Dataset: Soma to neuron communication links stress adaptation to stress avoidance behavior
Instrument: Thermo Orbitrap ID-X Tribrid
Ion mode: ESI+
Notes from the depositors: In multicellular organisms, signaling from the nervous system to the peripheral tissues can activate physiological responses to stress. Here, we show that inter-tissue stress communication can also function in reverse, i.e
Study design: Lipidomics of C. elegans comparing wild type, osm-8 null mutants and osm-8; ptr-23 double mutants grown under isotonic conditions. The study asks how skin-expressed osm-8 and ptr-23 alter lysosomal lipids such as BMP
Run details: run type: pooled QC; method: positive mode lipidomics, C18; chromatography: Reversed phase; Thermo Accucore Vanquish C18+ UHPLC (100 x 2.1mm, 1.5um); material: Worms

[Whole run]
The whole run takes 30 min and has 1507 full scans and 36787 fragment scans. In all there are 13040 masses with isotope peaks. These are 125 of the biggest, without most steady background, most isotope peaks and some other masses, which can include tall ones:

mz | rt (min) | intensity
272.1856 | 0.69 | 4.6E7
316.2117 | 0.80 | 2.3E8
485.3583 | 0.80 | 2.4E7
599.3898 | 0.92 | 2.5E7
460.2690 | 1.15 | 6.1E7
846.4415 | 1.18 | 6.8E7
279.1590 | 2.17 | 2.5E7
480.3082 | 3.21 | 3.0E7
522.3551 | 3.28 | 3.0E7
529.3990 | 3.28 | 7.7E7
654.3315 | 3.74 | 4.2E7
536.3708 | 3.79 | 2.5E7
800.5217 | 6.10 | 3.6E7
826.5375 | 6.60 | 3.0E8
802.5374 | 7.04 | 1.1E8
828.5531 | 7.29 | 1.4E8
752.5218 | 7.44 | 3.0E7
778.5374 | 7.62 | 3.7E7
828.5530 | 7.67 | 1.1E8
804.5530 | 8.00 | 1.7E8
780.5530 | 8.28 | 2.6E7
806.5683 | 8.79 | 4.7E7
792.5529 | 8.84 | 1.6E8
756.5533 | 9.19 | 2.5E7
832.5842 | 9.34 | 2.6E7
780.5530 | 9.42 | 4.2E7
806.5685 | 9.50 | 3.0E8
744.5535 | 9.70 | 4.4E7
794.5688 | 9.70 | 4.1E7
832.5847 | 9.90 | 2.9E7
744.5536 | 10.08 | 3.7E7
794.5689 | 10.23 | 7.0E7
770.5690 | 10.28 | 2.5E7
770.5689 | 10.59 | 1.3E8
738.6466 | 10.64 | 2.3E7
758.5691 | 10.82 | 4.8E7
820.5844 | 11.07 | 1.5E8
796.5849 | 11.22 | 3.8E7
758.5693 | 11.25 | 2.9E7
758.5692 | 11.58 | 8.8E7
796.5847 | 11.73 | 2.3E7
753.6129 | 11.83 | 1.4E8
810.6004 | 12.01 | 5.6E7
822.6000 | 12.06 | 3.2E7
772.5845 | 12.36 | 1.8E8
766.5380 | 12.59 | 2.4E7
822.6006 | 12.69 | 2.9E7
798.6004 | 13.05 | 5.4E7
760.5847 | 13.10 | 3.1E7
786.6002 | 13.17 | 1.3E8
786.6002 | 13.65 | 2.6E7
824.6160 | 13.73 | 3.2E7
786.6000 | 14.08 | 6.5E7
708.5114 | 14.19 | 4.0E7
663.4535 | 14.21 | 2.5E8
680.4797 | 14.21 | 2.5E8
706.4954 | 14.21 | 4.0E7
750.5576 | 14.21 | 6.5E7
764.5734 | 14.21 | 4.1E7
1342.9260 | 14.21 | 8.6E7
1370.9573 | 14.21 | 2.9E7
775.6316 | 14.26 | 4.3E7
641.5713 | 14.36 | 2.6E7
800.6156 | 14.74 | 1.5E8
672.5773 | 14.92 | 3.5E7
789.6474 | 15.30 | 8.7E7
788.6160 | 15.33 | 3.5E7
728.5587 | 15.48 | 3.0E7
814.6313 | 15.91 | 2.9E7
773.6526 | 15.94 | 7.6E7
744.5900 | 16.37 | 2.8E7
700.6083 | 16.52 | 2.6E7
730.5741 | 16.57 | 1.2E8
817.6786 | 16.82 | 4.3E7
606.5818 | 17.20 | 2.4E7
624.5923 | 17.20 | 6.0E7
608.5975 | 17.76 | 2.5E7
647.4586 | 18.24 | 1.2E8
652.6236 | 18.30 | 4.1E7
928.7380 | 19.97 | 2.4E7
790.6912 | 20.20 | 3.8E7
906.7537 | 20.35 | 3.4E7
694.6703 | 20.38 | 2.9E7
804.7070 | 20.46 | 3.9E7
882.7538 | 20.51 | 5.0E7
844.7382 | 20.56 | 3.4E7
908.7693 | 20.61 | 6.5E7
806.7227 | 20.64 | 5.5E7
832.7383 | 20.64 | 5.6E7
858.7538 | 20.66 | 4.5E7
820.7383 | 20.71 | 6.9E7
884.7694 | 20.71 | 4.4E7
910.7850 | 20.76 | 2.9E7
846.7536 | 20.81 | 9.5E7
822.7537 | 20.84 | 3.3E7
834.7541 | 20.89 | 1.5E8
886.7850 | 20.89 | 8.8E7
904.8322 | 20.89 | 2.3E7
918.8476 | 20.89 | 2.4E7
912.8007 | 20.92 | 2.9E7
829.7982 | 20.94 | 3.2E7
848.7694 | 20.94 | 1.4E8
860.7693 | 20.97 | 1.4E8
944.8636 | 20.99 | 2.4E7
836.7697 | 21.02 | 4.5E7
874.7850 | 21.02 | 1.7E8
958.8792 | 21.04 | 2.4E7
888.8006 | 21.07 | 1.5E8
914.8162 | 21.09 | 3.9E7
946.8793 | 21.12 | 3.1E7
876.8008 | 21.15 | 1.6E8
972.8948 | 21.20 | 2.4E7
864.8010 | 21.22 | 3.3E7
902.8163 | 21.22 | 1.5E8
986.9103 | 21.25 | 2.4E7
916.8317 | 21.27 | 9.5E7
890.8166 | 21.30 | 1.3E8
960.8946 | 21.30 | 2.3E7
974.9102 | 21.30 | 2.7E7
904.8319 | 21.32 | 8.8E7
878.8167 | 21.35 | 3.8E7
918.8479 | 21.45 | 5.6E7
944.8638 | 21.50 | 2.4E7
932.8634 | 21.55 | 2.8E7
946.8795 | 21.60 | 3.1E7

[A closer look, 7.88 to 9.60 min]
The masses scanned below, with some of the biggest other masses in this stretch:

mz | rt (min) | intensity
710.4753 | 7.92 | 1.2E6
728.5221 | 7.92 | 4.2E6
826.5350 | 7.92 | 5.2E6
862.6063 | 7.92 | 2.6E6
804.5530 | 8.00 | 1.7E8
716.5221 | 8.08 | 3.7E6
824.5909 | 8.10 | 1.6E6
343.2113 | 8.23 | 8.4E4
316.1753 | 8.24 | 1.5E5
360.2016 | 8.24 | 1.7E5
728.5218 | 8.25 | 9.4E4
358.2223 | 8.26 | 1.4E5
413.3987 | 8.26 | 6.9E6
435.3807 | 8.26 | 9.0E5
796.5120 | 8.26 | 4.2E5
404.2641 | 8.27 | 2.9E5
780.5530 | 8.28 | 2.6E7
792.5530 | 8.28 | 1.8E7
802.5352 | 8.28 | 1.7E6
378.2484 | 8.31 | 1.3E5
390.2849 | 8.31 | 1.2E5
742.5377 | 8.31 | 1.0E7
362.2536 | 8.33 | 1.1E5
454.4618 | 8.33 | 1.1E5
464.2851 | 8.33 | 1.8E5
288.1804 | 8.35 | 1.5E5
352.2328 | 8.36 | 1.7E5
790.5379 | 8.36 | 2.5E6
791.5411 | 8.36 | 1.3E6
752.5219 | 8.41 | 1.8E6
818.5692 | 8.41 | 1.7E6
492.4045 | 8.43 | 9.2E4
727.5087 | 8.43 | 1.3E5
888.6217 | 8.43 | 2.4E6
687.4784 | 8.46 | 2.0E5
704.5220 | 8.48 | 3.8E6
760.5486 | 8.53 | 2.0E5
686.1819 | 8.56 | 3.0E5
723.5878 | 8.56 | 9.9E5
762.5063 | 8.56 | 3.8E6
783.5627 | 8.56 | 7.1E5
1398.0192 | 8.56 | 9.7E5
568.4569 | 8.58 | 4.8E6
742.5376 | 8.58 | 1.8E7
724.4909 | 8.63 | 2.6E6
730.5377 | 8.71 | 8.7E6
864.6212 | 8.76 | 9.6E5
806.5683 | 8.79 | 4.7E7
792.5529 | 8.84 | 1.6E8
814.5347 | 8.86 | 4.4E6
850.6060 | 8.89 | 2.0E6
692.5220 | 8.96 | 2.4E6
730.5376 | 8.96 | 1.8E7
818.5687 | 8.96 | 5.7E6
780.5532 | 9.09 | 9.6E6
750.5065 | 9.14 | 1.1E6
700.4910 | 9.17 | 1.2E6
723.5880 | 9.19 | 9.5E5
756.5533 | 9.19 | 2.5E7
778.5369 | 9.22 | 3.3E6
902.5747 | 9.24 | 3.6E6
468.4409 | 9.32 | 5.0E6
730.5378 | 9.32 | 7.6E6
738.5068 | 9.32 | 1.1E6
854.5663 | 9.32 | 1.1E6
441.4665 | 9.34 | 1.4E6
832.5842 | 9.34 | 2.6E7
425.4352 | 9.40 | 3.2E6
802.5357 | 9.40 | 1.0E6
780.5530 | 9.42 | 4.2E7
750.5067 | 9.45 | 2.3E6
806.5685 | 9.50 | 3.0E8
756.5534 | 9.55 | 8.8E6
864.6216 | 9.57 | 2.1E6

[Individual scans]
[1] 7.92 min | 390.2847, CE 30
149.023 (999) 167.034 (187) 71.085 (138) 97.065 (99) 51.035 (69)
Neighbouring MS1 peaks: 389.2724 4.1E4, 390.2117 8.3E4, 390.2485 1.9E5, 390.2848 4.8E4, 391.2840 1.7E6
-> Ion formula probably C20H40NO6+. Another ion of the same compound would help confirm this. Confidence 0.63. The spectrum may be mixed.

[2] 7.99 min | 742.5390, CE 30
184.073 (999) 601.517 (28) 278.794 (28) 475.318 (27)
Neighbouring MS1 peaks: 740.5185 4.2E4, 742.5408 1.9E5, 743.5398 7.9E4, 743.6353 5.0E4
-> Ion formula probably C41H77NO8P+.

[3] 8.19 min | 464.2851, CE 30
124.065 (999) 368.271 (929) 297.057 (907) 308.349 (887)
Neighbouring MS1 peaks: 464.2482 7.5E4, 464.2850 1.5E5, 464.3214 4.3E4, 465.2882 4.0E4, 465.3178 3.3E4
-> Ion formula probably C22H42NO9+. Another ion of the same compound would help confirm this. Some main peaks are unassigned, so the spectrum may be mixed. The spectrum may be mixed.

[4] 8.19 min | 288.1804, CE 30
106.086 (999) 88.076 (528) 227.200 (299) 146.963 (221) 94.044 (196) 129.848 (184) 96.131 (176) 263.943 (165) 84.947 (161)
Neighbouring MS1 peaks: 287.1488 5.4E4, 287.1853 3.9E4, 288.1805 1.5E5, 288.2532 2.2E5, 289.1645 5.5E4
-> Ion formula probably C14H26NO5+. A better scan would help confirm this. Confidence 0.89. The spectrum may be mixed.

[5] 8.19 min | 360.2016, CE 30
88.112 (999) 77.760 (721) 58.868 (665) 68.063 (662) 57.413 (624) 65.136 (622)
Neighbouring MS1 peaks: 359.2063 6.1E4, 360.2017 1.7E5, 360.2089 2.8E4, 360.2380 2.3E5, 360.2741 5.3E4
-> Ion formula probably C17H30NO7+. A better scan would help confirm this. Some main peaks are unassigned, so the spectrum may be mixed. The spectrum may be mixed.

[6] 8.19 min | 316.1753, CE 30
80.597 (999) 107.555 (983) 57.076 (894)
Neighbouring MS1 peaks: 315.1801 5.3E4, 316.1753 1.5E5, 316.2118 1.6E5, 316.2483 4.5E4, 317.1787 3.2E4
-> Ion formula C15H26NO6+; adduct and structure open. A better scan would help confirm this. Some main peaks are unassigned, so the spectrum may be mixed. The spectrum may be mixed.

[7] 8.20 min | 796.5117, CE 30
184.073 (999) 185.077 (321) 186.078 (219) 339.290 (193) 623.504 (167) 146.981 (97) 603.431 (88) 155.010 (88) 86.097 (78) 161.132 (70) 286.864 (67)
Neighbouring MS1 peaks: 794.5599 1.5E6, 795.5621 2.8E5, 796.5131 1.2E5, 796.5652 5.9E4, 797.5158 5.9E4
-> C43H75NO10P+; most likely C43H74NO10P as [M+H]+. No structure assigned. Confidence 0.72.

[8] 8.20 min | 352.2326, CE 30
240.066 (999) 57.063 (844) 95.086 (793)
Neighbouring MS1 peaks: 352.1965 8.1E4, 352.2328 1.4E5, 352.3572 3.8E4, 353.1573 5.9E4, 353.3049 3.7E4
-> Ion formula probably C16H34NO7+. Another ion of the same compound would help confirm this.

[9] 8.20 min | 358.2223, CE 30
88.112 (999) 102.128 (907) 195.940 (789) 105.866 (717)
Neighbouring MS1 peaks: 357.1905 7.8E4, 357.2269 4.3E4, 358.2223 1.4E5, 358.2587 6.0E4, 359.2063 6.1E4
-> Ion formula probably C18H32NO6+. Another ion of the same compound would help confirm this. Confidence 0.83.

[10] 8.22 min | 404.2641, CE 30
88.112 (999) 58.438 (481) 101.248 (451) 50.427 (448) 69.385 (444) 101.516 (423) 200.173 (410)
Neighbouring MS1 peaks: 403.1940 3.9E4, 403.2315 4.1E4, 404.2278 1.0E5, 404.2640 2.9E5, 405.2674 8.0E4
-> Ion formula probably C20H38NO7+. Another ion of the same compound would help confirm this. Some main peaks are unassigned, so the spectrum may be mixed.

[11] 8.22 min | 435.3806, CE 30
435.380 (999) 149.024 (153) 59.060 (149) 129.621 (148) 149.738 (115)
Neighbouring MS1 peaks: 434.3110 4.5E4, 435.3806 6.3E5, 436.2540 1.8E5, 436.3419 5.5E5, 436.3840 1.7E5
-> Ion formula probably C26H52NaO3+. Another ion of the same compound would help confirm this.

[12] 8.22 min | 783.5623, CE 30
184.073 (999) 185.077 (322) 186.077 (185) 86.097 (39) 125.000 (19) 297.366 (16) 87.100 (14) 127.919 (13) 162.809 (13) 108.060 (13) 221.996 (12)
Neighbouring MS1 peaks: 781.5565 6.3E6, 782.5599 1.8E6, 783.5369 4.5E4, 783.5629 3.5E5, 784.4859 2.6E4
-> Ion formula probably C43H80N2O8P+.

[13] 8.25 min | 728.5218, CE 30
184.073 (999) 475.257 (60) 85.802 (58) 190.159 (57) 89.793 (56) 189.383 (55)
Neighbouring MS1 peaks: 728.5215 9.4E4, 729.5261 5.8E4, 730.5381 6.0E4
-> C40H75NO8P+; most likely C40H74NO8P as [M+H]+. No structure assigned. Confidence 0.86. Class: Glycerophospholipids.

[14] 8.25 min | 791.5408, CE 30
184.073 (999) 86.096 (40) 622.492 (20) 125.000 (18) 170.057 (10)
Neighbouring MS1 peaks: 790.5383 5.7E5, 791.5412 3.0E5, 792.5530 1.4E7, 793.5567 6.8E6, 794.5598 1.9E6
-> Tentatively CCC=CCC=CCC=CCCCCCCCC(=O)OCC(COP(=O)(O)OCCN(C)C)OC(=O)CCCC=CCC=CCC=CCC=CCCCCC or a related isomer (C45H76NO8P, [M+H]+). What was isolated is the M+1 isotope of that ion. Confidence 0.52.

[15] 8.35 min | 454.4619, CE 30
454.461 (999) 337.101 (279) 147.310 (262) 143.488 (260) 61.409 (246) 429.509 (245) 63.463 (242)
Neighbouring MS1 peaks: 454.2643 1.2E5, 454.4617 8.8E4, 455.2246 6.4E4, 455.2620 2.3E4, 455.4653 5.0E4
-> Ion formula probably C29H60NO2+. A better scan would help confirm this. Some main peaks are unassigned, so the spectrum may be mixed. The spectrum may be mixed.

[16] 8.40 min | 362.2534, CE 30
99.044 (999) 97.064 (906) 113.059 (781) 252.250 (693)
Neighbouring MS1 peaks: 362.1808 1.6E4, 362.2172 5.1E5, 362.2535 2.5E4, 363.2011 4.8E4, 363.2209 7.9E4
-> Assigned product ions: 99.044 C5H7O2+, 97.064 C6H9O+. Ion formula probably C18H36NO6+. Confidence 0.64. The spectrum may be mixed.

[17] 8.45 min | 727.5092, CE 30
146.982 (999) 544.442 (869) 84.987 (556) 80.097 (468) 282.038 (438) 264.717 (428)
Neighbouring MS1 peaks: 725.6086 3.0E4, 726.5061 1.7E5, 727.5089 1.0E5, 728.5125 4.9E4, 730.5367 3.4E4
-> Ion formula probably C40H73NO8P+. What was isolated is the M+1 isotope of that ion.

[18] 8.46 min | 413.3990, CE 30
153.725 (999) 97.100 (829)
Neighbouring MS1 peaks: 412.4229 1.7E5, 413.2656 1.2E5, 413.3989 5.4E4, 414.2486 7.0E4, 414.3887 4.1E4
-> Ion formula C26H53O3+; adduct and structure open. A better scan would help confirm this. The spectrum may be mixed.

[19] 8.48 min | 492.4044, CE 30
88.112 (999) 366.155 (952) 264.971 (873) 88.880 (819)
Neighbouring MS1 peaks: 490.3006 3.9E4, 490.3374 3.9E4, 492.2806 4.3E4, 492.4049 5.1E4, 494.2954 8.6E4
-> Ion formula probably C30H54NO4+. A better scan would help confirm this. Some main peaks are unassigned, so the spectrum may be mixed.

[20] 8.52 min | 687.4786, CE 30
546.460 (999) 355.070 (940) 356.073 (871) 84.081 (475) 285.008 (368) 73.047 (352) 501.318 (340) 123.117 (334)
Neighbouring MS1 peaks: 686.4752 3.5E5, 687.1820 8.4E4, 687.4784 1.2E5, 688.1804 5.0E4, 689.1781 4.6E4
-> Precursor loses C2H8NO4P to 546.460. Ion formula C37H69NO8P+; adduct and structure open. What was isolated is the M+1 isotope of that ion. The spectrum may be mixed.

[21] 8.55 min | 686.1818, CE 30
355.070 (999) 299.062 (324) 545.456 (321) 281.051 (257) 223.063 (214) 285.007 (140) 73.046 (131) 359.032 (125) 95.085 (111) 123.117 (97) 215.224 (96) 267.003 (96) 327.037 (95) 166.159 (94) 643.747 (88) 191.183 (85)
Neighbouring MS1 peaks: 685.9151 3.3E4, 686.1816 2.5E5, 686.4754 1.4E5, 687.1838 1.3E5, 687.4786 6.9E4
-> By mass alone: 166.159 C11H20N+, 95.085 C7H11+.

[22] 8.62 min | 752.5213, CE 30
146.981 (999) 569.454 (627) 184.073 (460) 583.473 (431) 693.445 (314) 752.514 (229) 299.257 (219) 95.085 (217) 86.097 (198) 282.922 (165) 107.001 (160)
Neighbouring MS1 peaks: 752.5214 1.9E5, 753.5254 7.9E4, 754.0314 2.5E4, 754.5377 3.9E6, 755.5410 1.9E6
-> Peaks explained: 693.445 C37H67NaO8P+, 299.257 C18H35O3+, 146.981 C2H5NaO4P+, 95.085 C7H11+. Likely the lipid PC 32:2 (C40H76NO8P, [M+Na]+). Confidence 0.84.

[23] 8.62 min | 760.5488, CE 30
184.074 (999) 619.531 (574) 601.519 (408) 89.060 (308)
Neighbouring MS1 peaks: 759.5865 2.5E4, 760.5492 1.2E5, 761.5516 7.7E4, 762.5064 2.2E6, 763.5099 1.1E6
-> Ion formula probably C41H79NO9P+. Confidence 0.65.

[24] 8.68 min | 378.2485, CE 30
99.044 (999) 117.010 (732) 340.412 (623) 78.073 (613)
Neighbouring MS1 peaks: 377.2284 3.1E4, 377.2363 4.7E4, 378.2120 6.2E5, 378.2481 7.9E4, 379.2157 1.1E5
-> Ion formula probably C18H36NO7+. A better scan would help confirm this. Some main peaks are unassigned, so the spectrum may be mixed. The spectrum may be mixed.

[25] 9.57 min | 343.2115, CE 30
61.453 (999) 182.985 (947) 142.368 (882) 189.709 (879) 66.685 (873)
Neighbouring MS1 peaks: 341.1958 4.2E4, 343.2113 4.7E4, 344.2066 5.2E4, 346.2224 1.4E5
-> Ion formula probably C18H31O6+. Another ion of the same compound would help confirm this. Some main peaks are unassigned, so the spectrum may be mixed.

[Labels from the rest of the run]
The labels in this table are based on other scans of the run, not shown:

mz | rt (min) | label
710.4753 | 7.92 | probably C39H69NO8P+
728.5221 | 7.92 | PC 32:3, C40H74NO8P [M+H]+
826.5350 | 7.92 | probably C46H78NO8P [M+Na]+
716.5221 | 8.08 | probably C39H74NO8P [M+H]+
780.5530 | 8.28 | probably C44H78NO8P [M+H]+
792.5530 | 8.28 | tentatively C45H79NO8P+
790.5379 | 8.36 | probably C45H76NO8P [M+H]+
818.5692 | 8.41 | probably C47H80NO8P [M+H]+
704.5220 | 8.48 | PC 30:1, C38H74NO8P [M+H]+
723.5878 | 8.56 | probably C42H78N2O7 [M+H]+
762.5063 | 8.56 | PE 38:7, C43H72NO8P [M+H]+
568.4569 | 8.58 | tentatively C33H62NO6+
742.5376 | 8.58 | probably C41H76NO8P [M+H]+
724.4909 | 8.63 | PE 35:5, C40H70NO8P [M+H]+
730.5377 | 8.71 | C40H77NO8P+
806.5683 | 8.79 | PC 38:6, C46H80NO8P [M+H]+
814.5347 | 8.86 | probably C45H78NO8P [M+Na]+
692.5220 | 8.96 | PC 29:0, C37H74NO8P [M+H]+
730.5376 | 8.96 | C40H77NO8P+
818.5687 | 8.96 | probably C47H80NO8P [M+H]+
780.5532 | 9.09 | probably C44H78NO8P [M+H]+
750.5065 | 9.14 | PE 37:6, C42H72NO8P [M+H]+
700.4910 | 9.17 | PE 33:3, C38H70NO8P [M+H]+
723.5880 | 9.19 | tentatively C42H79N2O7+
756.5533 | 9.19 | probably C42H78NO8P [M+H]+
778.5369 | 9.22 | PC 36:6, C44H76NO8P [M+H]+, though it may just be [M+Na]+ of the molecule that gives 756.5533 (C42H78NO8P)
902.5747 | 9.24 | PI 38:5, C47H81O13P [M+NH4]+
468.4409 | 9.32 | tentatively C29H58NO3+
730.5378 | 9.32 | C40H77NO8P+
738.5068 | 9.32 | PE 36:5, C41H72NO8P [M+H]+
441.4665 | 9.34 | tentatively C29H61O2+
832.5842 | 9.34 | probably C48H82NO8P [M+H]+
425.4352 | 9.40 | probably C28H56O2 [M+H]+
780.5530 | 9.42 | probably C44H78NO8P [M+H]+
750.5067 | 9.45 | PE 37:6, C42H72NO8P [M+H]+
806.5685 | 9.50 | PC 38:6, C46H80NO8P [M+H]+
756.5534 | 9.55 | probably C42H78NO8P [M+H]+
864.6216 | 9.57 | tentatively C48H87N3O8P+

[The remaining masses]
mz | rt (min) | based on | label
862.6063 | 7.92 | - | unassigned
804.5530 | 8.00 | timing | probably [M+H]+ of the molecule that gives 826.5350 (C46H78NO8P)
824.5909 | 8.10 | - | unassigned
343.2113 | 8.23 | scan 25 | tentatively C18H31O6+ (the spectrum may be mixed)
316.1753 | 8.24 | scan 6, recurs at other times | probably C15H26NO6+ (the spectrum may be mixed) (perhaps background, or a peak's tail)
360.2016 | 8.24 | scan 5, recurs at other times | tentatively C17H30NO7+ (the spectrum may be mixed) (perhaps background, or a peak's tail)
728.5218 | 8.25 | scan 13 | probably C40H74NO8P [M+H]+
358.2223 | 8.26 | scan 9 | tentatively C18H32NO6+
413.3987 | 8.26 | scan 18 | probably C26H53O3+ (the spectrum may be mixed)
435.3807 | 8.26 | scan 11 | tentatively C26H52NaO3+
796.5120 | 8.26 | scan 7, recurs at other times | probably C43H74NO10P [M+H]+ (perhaps background, or a peak's tail)
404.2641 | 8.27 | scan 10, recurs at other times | tentatively C20H38NO7+ (the spectrum may be mixed) (perhaps background, or a peak's tail)
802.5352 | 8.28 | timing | probably [M+Na]+ of the molecule that gives 780.5530 (C44H78NO8P)
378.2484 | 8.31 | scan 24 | tentatively C18H36NO7+ (the spectrum may be mixed)
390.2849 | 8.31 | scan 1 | tentatively C20H40NO6+ (the spectrum may be mixed)
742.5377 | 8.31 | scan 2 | tentatively C41H77NO8P+
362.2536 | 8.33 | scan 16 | tentatively C18H36NO6+ (the spectrum may be mixed)
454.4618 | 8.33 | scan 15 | tentatively C29H60NO2+ (the spectrum may be mixed)
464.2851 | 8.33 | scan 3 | tentatively C22H42NO9+ (the spectrum may be mixed)
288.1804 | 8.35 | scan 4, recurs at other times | tentatively C14H26NO5+ (the spectrum may be mixed) (perhaps background, or a peak's tail)
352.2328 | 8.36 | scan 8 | tentatively C16H34NO7+
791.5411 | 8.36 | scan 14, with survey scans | probably an isotope peak of 790.5379
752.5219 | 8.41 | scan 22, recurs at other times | likely PC 32:2, C40H76NO8P [M+Na]+ (perhaps background, or a peak's tail)
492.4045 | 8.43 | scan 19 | tentatively C30H54NO4+ (the spectrum may be mixed)
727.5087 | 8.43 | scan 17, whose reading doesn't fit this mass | unassigned
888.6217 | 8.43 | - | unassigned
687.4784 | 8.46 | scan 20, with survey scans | probably an isotope peak of 686.4751
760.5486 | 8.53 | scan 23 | tentatively C41H79NO9P+
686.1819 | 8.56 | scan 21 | unassigned
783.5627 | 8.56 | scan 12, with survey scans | probably an isotope peak of 781.5565, and not the ion that its scan alone suggests
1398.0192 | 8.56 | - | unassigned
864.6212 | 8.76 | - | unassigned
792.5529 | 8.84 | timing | probably [M+H]+ of the molecule that gives 814.5347 (C45H78NO8P)
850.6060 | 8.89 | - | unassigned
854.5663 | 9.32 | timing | probably [M+Na]+ of the molecule that gives 832.5842 (C48H82NO8P)
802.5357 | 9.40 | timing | probably [M+Na]+ of the molecule that gives 780.5530 (C44H78NO8P)

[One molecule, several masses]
- At 7.92 min, 2 masses probably come from one molecule, C46H78NO8P: 826.5350 [M+Na]+ and 804.5530 [M+H]+.
- At 8.28 min, 2 masses probably come from one molecule, C44H78NO8P: 780.5530 [M+H]+ and 802.5352 [M+Na]+.
- At 8.86 min, 2 masses probably come from one molecule, C45H78NO8P: 814.5347 [M+Na]+ and 792.5529 [M+H]+.
- At 9.34 min, 2 masses probably come from one molecule, C48H82NO8P: 832.5842 [M+H]+ and 854.5663 [M+Na]+.
- At 9.42 min, 2 masses probably come from one molecule, C44H78NO8P: 780.5530 [M+H]+ and 802.5357 [M+Na]+.